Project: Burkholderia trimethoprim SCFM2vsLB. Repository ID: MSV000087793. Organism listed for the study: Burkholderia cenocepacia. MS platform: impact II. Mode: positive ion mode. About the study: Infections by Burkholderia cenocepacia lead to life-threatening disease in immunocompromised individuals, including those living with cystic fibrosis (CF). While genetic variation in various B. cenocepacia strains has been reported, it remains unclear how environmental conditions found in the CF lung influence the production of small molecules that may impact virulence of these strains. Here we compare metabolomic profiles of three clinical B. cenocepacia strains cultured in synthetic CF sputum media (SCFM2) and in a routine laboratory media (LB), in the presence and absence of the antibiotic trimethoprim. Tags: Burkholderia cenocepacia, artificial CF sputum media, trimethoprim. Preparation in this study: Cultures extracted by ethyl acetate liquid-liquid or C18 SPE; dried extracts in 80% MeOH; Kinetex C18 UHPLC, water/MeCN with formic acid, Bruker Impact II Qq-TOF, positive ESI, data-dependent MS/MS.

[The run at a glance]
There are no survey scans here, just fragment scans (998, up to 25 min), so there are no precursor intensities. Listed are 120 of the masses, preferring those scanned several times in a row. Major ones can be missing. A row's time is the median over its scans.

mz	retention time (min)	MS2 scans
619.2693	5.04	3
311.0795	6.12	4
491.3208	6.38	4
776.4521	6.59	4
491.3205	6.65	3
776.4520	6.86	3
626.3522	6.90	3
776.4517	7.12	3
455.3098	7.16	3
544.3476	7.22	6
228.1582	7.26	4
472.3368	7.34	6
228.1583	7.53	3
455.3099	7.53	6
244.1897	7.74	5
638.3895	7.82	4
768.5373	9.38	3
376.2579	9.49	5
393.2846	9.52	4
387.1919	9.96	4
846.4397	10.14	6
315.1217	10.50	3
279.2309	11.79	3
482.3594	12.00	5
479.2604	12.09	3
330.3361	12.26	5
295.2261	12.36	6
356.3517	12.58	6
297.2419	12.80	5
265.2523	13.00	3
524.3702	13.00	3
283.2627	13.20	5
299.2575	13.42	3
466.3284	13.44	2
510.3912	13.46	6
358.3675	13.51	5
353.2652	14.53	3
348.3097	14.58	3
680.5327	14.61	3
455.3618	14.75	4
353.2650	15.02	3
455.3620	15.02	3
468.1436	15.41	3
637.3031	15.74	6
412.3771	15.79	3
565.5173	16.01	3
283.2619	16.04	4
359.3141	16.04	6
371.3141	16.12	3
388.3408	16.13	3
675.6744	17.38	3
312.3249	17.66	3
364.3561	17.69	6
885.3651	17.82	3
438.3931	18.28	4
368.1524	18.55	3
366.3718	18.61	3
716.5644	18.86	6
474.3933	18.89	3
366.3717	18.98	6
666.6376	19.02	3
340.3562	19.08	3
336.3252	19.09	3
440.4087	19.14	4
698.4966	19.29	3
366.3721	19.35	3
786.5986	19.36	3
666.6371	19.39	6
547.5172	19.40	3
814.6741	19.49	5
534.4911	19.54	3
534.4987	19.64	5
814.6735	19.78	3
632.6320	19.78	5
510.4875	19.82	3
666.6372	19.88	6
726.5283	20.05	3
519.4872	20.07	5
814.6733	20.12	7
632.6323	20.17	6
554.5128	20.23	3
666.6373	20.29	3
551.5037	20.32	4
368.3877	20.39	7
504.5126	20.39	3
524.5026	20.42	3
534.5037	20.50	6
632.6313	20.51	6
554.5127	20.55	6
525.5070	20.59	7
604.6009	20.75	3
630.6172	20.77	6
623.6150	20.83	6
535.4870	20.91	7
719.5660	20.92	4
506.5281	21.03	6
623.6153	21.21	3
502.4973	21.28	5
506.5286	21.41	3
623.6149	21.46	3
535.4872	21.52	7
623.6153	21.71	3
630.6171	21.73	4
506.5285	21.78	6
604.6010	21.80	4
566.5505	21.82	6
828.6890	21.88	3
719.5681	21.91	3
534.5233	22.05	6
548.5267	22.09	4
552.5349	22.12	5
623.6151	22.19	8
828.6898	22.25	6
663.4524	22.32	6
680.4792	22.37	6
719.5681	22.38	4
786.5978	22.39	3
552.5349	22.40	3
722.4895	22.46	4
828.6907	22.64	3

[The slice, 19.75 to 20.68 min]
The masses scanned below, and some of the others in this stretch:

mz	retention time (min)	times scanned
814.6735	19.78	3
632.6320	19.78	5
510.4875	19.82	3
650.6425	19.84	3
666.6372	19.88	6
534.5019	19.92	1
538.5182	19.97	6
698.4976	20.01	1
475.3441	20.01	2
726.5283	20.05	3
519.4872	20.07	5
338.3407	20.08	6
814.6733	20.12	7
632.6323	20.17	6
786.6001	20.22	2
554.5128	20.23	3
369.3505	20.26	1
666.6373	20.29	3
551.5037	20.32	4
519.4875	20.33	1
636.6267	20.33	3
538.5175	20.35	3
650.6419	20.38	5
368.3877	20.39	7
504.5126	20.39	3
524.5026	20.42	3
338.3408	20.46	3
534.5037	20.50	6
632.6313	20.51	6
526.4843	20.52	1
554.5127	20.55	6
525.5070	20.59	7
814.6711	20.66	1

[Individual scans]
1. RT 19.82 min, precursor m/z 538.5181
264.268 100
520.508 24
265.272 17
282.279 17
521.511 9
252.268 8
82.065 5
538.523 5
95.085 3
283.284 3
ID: The fragments point to ceramide: Cer 18:1;O2/16:0, C34H67NO3, [M+H]+.
Peak assignments: 538.523 C34H68NO3+ (precursor); 520.508 C34H66NO2+; 282.279 C18H36NO+; 264.268 C18H34N+; 252.268 C17H34N+; 82.065 C5H8N+

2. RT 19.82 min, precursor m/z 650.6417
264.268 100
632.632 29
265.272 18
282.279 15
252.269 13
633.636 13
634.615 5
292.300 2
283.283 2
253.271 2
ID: Level 3: Cer 18:1;O2/24:0 | C42H83NO3 | [M+H]+.
Peak assignments: 634.615 C41H80NO3+; 632.632 C42H82NO2+; 282.279 C18H36NO+; 264.268 C18H34N+; 252.269 C17H34N+

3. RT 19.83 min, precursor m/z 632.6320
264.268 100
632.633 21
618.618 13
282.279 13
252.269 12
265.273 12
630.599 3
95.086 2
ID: The ion is C42H82NO2+. Confidence 1.00.
Peak assignments: 632.633 C42H82NO2+ (precursor); 618.618 C41H80NO2+; 282.279 C18H36NO+; 264.268 C18H34N+; 252.269 C17H34N+

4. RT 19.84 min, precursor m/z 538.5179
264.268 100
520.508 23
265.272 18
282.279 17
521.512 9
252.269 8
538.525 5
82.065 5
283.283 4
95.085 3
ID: The fragments point to ceramide: Cer 18:1;O2/16:0, C34H67NO3, [M+H]+. Double-bond positions are not determined.
Peak assignments: 520.508 C34H66NO2+; 282.279 C18H36NO+; 264.268 C18H34N+; 252.269 C17H34N+; 82.065 C5H8N+

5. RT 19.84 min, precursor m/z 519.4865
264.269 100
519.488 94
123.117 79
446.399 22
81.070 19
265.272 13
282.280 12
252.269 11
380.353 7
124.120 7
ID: Ion formula probably C33H63N2O2+. Confidence 0.53.
Peak assignments: 519.488 C33H63N2O2+ (precursor); 446.399 C29H52NO2+; 380.353 C24H46NO2+; 282.280 C18H36NO+; 264.269 C18H34N+; 252.269 C17H34N+; 123.117 C9H15+; 81.070 C6H9+

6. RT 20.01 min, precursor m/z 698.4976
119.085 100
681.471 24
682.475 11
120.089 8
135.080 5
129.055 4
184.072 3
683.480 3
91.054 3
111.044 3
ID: C42H68NO7+; most likely C42H64O7 as [M+NH4]+. No structure assigned. Confidence 0.72.
Peak assignments: 681.471 C42H65O7+; 135.080 C9H11O+; 119.085 C9H11+
Possible structures for C42H64O7 [M+NH4]+ (probability): CCCCCCCCCCCCCCCCCC(=O)OCC(O)C1OC(c2ccc(C)c(C)c2)OC2COC(c3ccc(C)c(C)c3)OC21: 33%; not listed: 67%

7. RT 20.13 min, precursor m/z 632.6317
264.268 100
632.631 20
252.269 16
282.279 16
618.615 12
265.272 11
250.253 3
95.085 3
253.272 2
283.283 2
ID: The ion is C42H82NO2+. Confidence 1.00.
Peak assignments: 632.631 C42H82NO2+ (precursor); 618.615 C41H80NO2+; 282.279 C18H36NO+; 264.268 C18H34N+; 252.269 C17H34N+

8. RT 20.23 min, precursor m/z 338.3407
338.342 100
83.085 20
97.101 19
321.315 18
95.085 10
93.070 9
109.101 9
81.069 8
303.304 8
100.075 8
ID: C22H44NO+; most likely C22H43NO as [M+H]+. No structure assigned. Confidence 0.96.
Peak assignments: 338.342 C22H44NO+ (precursor); 321.315 C22H41O+; 303.304 C22H39+; 109.101 C8H13+; 100.075 C5H10NO+; 97.101 C7H13+; 95.085 C7H11+; 93.070 C7H9+; 83.085 C6H11+; 81.069 C6H9+

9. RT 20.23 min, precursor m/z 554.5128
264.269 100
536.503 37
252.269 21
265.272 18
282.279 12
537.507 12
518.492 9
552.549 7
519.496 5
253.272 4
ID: A weak lead: Cer 34:1;O3, C34H67NO4, [M+H]+. Confidence 0.50.
Peak assignments: 536.503 C34H66NO3+; 518.492 C34H64NO2+; 282.279 C18H36NO+; 264.269 C18H34N+; 252.269 C17H34N+

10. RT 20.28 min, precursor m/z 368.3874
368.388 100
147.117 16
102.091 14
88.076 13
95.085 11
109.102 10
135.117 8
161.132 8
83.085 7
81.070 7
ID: The ion is C24H50NO+. Confidence 0.90.
Peak assignments: 368.388 C24H50NO+ (precursor); 135.117 C10H15+; 109.102 C8H13+; 102.091 C5H12NO+; 95.085 C7H11+; 88.076 C4H10NO+; 83.085 C6H11+; 81.070 C6H9+

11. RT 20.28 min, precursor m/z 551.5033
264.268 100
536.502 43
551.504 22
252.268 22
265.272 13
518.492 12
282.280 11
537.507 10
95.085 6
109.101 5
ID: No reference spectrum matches. Formula: undetermined. By mass alone: 109.101 C8H13+, 95.085 C7H11+.

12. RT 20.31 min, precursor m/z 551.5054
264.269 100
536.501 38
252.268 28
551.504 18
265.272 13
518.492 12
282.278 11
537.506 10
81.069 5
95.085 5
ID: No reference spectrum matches. Formula: undetermined. By mass alone: 95.085 C7H11+, 81.069 C6H9+.

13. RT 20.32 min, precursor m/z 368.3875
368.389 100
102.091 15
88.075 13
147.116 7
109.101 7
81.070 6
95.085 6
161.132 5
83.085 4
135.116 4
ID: Tentatively tetracosanamide, CCCCCCCCCCCCCCCCCCCCCCCC(N)=O or a related isomer (C24H49NO, [M+H]+). Confidence 0.60.
Peak assignments: 368.389 C24H50NO+ (precursor); 135.116 C10H15+; 109.101 C8H13+; 102.091 C5H12NO+; 95.085 C7H11+; 88.075 C4H10NO+; 83.085 C6H11+; 81.070 C6H9+

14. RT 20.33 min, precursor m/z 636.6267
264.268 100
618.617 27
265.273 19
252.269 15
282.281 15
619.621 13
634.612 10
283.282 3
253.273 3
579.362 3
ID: Fragments are those of a ceramide. Mass fits Cer 18:1;O2/23:0, C41H81NO3, as [M+H]+.
Peak assignments: 618.617 C41H80NO2+; 264.268 C18H34N+; 252.269 C17H34N+

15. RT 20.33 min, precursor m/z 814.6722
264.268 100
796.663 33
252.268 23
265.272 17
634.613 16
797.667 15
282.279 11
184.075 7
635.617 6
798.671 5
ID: [M+H]+ of HexCer 41:1;O3, C47H91NO9. Confidence 0.96.
Peak assignments: 796.663 C47H90NO8+; 634.613 C41H80NO3+; 282.279 C18H36NO+; 264.268 C18H34N+; 252.268 C17H34N+

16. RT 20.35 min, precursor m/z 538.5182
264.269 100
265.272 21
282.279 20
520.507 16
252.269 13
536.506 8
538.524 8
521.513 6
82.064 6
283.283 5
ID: Fragments are those of a ceramide. Mass fits Cer 18:1;O2/16:0, C34H67NO3, as [M+H]+. Double-bond positions are not determined.
Peak assignments: 538.524 C34H68NO3+ (precursor); 520.507 C34H66NO2+; 282.279 C18H36NO+; 264.269 C18H34N+; 252.269 C17H34N+; 82.064 C5H8N+

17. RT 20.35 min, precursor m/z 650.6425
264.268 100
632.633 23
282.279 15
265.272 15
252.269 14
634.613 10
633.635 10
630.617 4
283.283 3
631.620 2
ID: Fragments are those of a ceramide. Mass fits Cer 18:1;O2/24:0, C42H83NO3, as [M+H]+.
Peak assignments: 634.613 C41H80NO3+; 632.633 C42H82NO2+; 282.279 C18H36NO+; 264.268 C18H34N+; 252.269 C17H34N+

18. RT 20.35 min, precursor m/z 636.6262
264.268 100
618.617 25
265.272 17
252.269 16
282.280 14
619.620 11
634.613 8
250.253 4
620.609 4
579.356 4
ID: ceramide; Cer 18:1;O2/23:0; C41H81NO3; [M+H]+. Double-bond positions are not determined.
Peak assignments: 618.617 C41H80NO2+; 282.280 C18H36NO+; 264.268 C18H34N+; 252.269 C17H34N+

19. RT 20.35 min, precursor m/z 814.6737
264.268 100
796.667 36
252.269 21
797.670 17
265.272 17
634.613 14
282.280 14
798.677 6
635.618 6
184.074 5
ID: [M+H]+ of HexCer 41:1;O3, C47H91NO9. Confidence 0.96.
Peak assignments: 796.667 C47H90NO8+; 634.613 C41H80NO3+; 282.280 C18H36NO+; 264.268 C18H34N+; 252.269 C17H34N+

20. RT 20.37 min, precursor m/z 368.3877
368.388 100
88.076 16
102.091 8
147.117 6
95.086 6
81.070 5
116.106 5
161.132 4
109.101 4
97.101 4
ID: Tentatively tetracosanamide, CCCCCCCCCCCCCCCCCCCCCCCC(N)=O or a related isomer (C24H49NO, [M+H]+). Confidence 0.59.
Peak assignments: 368.388 C24H50NO+ (precursor); 116.106 C6H14NO+; 109.101 C8H13+; 102.091 C5H12NO+; 97.101 C7H13+; 95.086 C7H11+; 88.076 C4H10NO+; 81.070 C6H9+

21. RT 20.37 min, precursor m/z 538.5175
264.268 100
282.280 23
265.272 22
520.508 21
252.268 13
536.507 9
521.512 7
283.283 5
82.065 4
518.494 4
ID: Level 3: Cer 18:1;O2/16:0 | C34H67NO3 | [M+H]+.
Peak assignments: 520.508 C34H66NO2+; 282.280 C18H36NO+; 264.268 C18H34N+; 252.268 C17H34N+; 82.065 C5H8N+

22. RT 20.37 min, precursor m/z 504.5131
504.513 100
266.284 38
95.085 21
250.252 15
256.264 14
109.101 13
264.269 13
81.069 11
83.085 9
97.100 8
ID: The ion is C34H66NO+. Confidence 0.99.
Peak assignments: 504.513 C34H66NO+ (precursor); 266.284 C18H36N+; 264.269 C18H34N+; 256.264 C16H34NO+; 250.252 C17H32N+; 109.101 C8H13+; 97.100 C7H13+; 95.085 C7H11+; 83.085 C6H11+; 81.069 C6H9+

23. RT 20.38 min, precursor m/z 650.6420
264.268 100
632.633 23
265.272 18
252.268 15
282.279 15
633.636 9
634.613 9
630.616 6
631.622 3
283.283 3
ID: [M+H]+ of Cer 18:1;O2/24:0, C42H83NO3 (rule-based lipid annotation).
Peak assignments: 634.613 C41H80NO3+; 632.633 C42H82NO2+; 282.279 C18H36NO+; 264.268 C18H34N+; 252.268 C17H34N+

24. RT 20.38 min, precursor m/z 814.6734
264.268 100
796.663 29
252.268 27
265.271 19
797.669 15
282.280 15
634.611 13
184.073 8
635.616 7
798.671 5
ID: [M+H]+ of HexCer 41:1;O3, C47H91NO9. Confidence 0.96.
Peak assignments: 796.663 C47H90NO8+; 634.611 C41H80NO3+; 282.280 C18H36NO+; 264.268 C18H34N+; 252.268 C17H34N+

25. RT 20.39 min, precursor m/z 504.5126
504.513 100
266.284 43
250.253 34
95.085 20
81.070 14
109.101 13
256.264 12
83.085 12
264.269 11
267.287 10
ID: The ion is C34H66NO+. Confidence 0.99.
Peak assignments: 504.513 C34H66NO+ (precursor); 266.284 C18H36N+; 264.269 C18H34N+; 256.264 C16H34NO+; 250.253 C17H32N+; 109.101 C8H13+; 95.085 C7H11+; 83.085 C6H11+; 81.070 C6H9+

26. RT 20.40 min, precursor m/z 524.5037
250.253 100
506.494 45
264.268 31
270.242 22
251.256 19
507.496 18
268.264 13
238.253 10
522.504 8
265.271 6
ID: Lipid: Cer 33:1;O2 (C33H65NO3, [M+H]+).
Peak assignments: 506.494 C33H64NO2+; 270.242 C16H32NO2+; 268.264 C17H34NO+; 264.268 C18H34N+; 250.253 C17H32N+; 238.253 C16H32N+

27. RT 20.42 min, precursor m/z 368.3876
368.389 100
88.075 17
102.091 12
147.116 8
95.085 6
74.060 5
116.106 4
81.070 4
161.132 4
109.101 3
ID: Tentatively tetracosanamide, CCCCCCCCCCCCCCCCCCCCCCCC(N)=O or a related isomer (C24H49NO, [M+H]+). Confidence 0.61.
Peak assignments: 368.389 C24H50NO+ (precursor); 116.106 C6H14NO+; 109.101 C8H13+; 102.091 C5H12NO+; 95.085 C7H11+; 88.075 C4H10NO+; 81.070 C6H9+; 74.060 C3H8NO+

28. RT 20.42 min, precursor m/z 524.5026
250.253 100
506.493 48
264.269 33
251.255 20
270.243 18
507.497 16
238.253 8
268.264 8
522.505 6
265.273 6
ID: Level 3: Cer 33:1;O2 | C33H65NO3 | [M+H]+.
Peak assignments: 506.493 C33H64NO2+; 270.243 C16H32NO2+; 268.264 C17H34NO+; 264.269 C18H34N+; 250.253 C17H32N+; 238.253 C16H32N+

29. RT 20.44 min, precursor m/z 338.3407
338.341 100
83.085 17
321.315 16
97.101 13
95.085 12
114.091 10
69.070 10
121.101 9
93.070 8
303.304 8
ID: C22H44NO+; most likely C22H43NO as [M+H]+. No structure assigned. Confidence 0.95.
Peak assignments: 338.341 C22H44NO+ (precursor); 321.315 C22H41O+; 303.304 C22H39+; 121.101 C9H13+; 114.091 C6H12NO+; 97.101 C7H13+; 95.085 C7H11+; 93.070 C7H9+; 83.085 C6H11+; 69.070 C5H9+

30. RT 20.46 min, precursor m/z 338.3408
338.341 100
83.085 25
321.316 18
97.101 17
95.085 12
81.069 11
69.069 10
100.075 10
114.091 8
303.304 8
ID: C22H44NO+; most likely C22H43NO as [M+H]+. No structure assigned. Confidence 0.95.
Peak assignments: 338.341 C22H44NO+ (precursor); 321.316 C22H41O+; 303.304 C22H39+; 114.091 C6H12NO+; 100.075 C5H10NO+; 97.101 C7H13+; 95.085 C7H11+; 83.085 C6H11+; 81.069 C6H9+; 69.069 C5H9+

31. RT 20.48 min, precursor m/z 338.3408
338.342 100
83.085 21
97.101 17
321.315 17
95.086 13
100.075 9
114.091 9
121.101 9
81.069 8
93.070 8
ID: C22H44NO+; most likely C22H43NO as [M+H]+. No structure assigned. Confidence 0.95.
Peak assignments: 338.342 C22H44NO+ (precursor); 321.315 C22H41O+; 121.101 C9H13+; 114.091 C6H12NO+; 100.075 C5H10NO+; 97.101 C7H13+; 95.086 C7H11+; 93.070 C7H9+; 83.085 C6H11+; 81.069 C6H9+

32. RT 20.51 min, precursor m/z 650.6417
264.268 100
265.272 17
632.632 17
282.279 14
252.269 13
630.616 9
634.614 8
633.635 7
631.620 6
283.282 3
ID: ceramide; Cer 18:1;O2/24:0; C42H83NO3; [M+H]+. Double-bond positions are not determined.
Peak assignments: 634.614 C41H80NO3+; 632.632 C42H82NO2+; 282.279 C18H36NO+; 264.268 C18H34N+; 252.269 C17H34N+

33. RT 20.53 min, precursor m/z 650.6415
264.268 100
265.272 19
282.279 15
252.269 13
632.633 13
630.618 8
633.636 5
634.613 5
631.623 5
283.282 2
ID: ceramide; Cer 18:1;O2/24:0; C42H83NO3; [M+H]+.
Peak assignments: 634.613 C41H80NO3+; 632.633 C42H82NO2+; 282.279 C18H36NO+; 264.268 C18H34N+; 252.269 C17H34N+

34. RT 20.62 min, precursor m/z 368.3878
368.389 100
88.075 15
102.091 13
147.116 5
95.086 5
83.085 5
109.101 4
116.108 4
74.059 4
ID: Tentatively tetracosanamide, CCCCCCCCCCCCCCCCCCCCCCCC(N)=O or a related isomer (C24H49NO, [M+H]+). Confidence 0.59. Class: Fatty Acyls.
Peak assignments: 368.389 C24H50NO+ (precursor); 116.108 C6H14NO+; 109.101 C8H13+; 102.091 C5H12NO+; 95.086 C7H11+; 88.075 C4H10NO+; 83.085 C6H11+

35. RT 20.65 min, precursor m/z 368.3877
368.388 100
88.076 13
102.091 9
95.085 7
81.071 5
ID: Ion formula probably C24H50NO+. Confidence 0.76.
Peak assignments: 368.388 C24H50NO+ (precursor); 102.091 C5H12NO+; 95.085 C7H11+; 88.076 C4H10NO+; 81.071 C6H9+
Possible structures for C24H49NO [M+H]+ (probability): 4-icosylmorpholine, CCCCCCCCCCCCCCCCCCCCN1CCOCC1: 35%; N-docosylacetamide, CCCCCCCCCCCCCCCCCCCCCCNC(C)=O: 4%; not listed: 61%

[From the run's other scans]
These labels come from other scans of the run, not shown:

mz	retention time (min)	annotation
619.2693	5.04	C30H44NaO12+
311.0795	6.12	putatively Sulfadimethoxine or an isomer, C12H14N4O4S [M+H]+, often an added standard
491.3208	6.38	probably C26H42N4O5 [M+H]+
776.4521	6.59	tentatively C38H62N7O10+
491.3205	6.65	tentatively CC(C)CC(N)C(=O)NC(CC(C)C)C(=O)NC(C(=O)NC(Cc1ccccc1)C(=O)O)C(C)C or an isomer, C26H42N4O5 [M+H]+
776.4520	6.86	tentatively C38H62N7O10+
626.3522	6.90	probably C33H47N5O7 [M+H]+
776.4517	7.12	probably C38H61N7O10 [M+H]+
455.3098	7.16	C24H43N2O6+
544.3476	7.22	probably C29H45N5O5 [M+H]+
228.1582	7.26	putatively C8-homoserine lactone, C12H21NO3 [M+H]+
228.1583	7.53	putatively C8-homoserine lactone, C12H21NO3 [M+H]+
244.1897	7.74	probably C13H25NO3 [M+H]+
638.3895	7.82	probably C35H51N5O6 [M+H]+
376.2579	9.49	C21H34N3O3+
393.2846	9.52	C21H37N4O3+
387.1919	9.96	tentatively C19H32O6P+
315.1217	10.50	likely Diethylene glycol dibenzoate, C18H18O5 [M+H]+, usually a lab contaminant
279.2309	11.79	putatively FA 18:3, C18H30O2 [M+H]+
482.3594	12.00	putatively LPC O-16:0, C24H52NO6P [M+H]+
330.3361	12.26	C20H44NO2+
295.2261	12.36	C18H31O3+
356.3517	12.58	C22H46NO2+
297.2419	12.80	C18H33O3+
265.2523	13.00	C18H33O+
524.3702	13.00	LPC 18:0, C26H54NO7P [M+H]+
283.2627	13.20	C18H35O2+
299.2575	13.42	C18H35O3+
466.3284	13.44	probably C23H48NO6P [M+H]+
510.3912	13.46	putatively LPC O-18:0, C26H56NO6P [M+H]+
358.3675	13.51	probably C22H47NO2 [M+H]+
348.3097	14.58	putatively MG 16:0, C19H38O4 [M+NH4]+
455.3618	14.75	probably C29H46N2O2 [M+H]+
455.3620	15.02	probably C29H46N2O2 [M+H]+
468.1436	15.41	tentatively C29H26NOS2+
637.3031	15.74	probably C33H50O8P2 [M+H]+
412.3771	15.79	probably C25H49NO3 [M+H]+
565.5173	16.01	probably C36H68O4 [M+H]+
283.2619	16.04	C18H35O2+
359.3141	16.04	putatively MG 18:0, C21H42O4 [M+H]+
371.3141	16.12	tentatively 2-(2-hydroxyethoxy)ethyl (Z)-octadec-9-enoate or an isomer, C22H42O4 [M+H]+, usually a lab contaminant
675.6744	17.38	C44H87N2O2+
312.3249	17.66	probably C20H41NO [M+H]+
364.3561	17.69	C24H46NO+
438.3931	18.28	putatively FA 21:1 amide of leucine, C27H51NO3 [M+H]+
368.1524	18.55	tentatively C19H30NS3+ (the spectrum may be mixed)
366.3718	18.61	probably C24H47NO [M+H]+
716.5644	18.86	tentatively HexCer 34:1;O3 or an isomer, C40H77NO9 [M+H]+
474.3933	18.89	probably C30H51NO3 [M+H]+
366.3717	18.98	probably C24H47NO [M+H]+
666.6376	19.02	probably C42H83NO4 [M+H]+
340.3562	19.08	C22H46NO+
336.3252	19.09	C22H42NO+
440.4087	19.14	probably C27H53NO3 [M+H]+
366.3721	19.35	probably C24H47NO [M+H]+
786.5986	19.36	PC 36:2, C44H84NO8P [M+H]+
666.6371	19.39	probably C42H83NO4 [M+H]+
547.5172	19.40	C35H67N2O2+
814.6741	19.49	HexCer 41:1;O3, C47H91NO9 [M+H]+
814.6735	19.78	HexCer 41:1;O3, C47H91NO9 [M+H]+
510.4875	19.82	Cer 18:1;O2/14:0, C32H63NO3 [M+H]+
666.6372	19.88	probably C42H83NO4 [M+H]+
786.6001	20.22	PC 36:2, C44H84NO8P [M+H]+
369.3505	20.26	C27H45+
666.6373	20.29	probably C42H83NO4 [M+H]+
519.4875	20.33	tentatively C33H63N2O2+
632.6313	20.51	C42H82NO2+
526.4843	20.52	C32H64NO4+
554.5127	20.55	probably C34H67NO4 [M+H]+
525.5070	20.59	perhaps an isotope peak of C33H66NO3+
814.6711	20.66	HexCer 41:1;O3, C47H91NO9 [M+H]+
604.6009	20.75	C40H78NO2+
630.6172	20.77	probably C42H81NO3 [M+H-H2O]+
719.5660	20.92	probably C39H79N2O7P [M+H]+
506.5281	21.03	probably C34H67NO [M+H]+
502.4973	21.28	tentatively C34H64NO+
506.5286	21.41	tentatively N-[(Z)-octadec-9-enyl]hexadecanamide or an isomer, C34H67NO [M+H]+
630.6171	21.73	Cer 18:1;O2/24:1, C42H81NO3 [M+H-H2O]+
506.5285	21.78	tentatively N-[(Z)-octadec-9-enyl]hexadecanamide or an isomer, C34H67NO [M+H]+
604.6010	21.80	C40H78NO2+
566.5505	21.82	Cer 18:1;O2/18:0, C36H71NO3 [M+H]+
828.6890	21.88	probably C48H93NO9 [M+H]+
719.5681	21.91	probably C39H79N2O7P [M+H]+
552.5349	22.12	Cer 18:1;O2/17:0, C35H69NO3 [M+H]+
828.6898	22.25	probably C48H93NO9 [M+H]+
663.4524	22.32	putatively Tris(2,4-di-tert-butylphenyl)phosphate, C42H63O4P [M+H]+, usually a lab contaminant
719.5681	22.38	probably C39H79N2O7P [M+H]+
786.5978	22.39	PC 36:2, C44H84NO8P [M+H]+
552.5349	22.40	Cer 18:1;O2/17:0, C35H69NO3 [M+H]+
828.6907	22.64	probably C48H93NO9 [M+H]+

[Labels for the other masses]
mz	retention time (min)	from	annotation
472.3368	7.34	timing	probably [2M+NH4]+ of the molecule that gives 228.1582 (putatively C8-homoserine lactone)
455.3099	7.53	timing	probably [2M+H]+ of the molecule that gives 228.1583 (putatively C8-homoserine lactone)
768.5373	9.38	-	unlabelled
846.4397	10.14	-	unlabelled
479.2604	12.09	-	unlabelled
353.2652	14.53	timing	probably [M+Na]+ of the molecule that gives 348.3097 (putatively MG 16:0)
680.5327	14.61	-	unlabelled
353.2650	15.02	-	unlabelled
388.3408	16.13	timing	probably [M+NH4]+ of the molecule that gives 371.3141 (C22H42O4), usually a lab contaminant
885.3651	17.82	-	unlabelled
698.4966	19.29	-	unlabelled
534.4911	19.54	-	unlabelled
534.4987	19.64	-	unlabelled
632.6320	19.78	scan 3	C42H82NO2+
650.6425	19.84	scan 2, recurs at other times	Cer 18:1;O2/24:0, C42H83NO3 [M+H]+ (perhaps background, or a peak's tail)
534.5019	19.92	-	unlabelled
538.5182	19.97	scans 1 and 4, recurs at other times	Cer 18:1;O2/16:0, C34H67NO3 [M+H]+ (perhaps background, or a peak's tail)
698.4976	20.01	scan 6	probably C42H64O7 [M+NH4]+
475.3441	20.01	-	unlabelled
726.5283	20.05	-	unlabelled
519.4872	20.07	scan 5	tentatively C33H63N2O2+
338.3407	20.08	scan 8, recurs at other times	probably C22H43NO [M+H]+ (perhaps background, or a peak's tail)
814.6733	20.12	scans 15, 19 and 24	HexCer 41:1;O3, C47H91NO9 [M+H]+
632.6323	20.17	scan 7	C42H82NO2+
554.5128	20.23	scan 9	tentatively Cer 34:1;O3, C34H67NO4 [M+H]+
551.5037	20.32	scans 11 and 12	unlabelled
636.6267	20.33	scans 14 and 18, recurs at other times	Cer 18:1;O2/23:0, C41H81NO3 [M+H]+ (perhaps background, or a peak's tail)
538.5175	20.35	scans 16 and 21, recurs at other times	Cer 18:1;O2/16:0, C34H67NO3 [M+H]+ (perhaps background, or a peak's tail)
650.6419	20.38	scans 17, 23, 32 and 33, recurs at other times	Cer 18:1;O2/24:0, C42H83NO3 [M+H]+ (perhaps background, or a peak's tail)
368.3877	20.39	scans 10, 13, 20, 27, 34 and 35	tentatively tetracosanamide or an isomer, C24H49NO [M+H]+, usually a lab contaminant
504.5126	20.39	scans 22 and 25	C34H66NO+
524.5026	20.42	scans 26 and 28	Cer 33:1;O2, C33H65NO3 [M+H]+
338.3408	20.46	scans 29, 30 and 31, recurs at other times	probably C22H43NO [M+H]+ (perhaps background, or a peak's tail)
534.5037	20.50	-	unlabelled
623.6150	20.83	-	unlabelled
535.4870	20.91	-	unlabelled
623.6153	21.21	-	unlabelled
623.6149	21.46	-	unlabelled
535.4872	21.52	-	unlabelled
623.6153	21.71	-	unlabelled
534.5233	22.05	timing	probably [M+H-H2O]+ of the molecule that gives 552.5349 (Cer 18:1;O2/17:0)
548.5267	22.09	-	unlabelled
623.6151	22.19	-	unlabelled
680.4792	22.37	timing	probably [M+NH4]+ of the molecule that gives 663.4524 (putatively Tris(2,4-di-tert-butylphenyl)phosphate), usually a lab contaminant
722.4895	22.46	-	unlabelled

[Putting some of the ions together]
- At 7.26 min, 2 masses probably come from one molecule, putatively C8-homoserine lactone (C12H21NO3): 228.1582 [M+H]+ and 472.3368 [2M+NH4]+.
- At 7.53 min, 2 masses probably come from one molecule, putatively C8-homoserine lactone (C12H21NO3): 228.1583 [M+H]+ and 455.3099 [2M+H]+.
- At 14.58 min, 2 masses probably come from one molecule, putatively MG 16:0 (C19H38O4): 348.3097 [M+NH4]+ and 353.2652 [M+Na]+.
- At 16.12 min, 2 masses probably come from one molecule, tentatively 2-(2-hydroxyethoxy)ethyl (Z)-octadec-9-enoate or an isomer (C22H42O4), usually a lab contaminant: 371.3141 [M+H]+ and 388.3408 [M+NH4]+.
- At 22.12 min, 2 masses probably come from one molecule, Cer 18:1;O2/17:0 (C35H69NO3): 552.5349 [M+H]+ and 534.5233 [M+H-H2O]+.
- At 22.32 min, 2 masses probably come from one molecule, putatively Tris(2,4-di-tert-butylphenyl)phosphate (C42H63O4P), usually a lab contaminant: 663.4524 [M+H]+ and 680.4792 [M+NH4]+.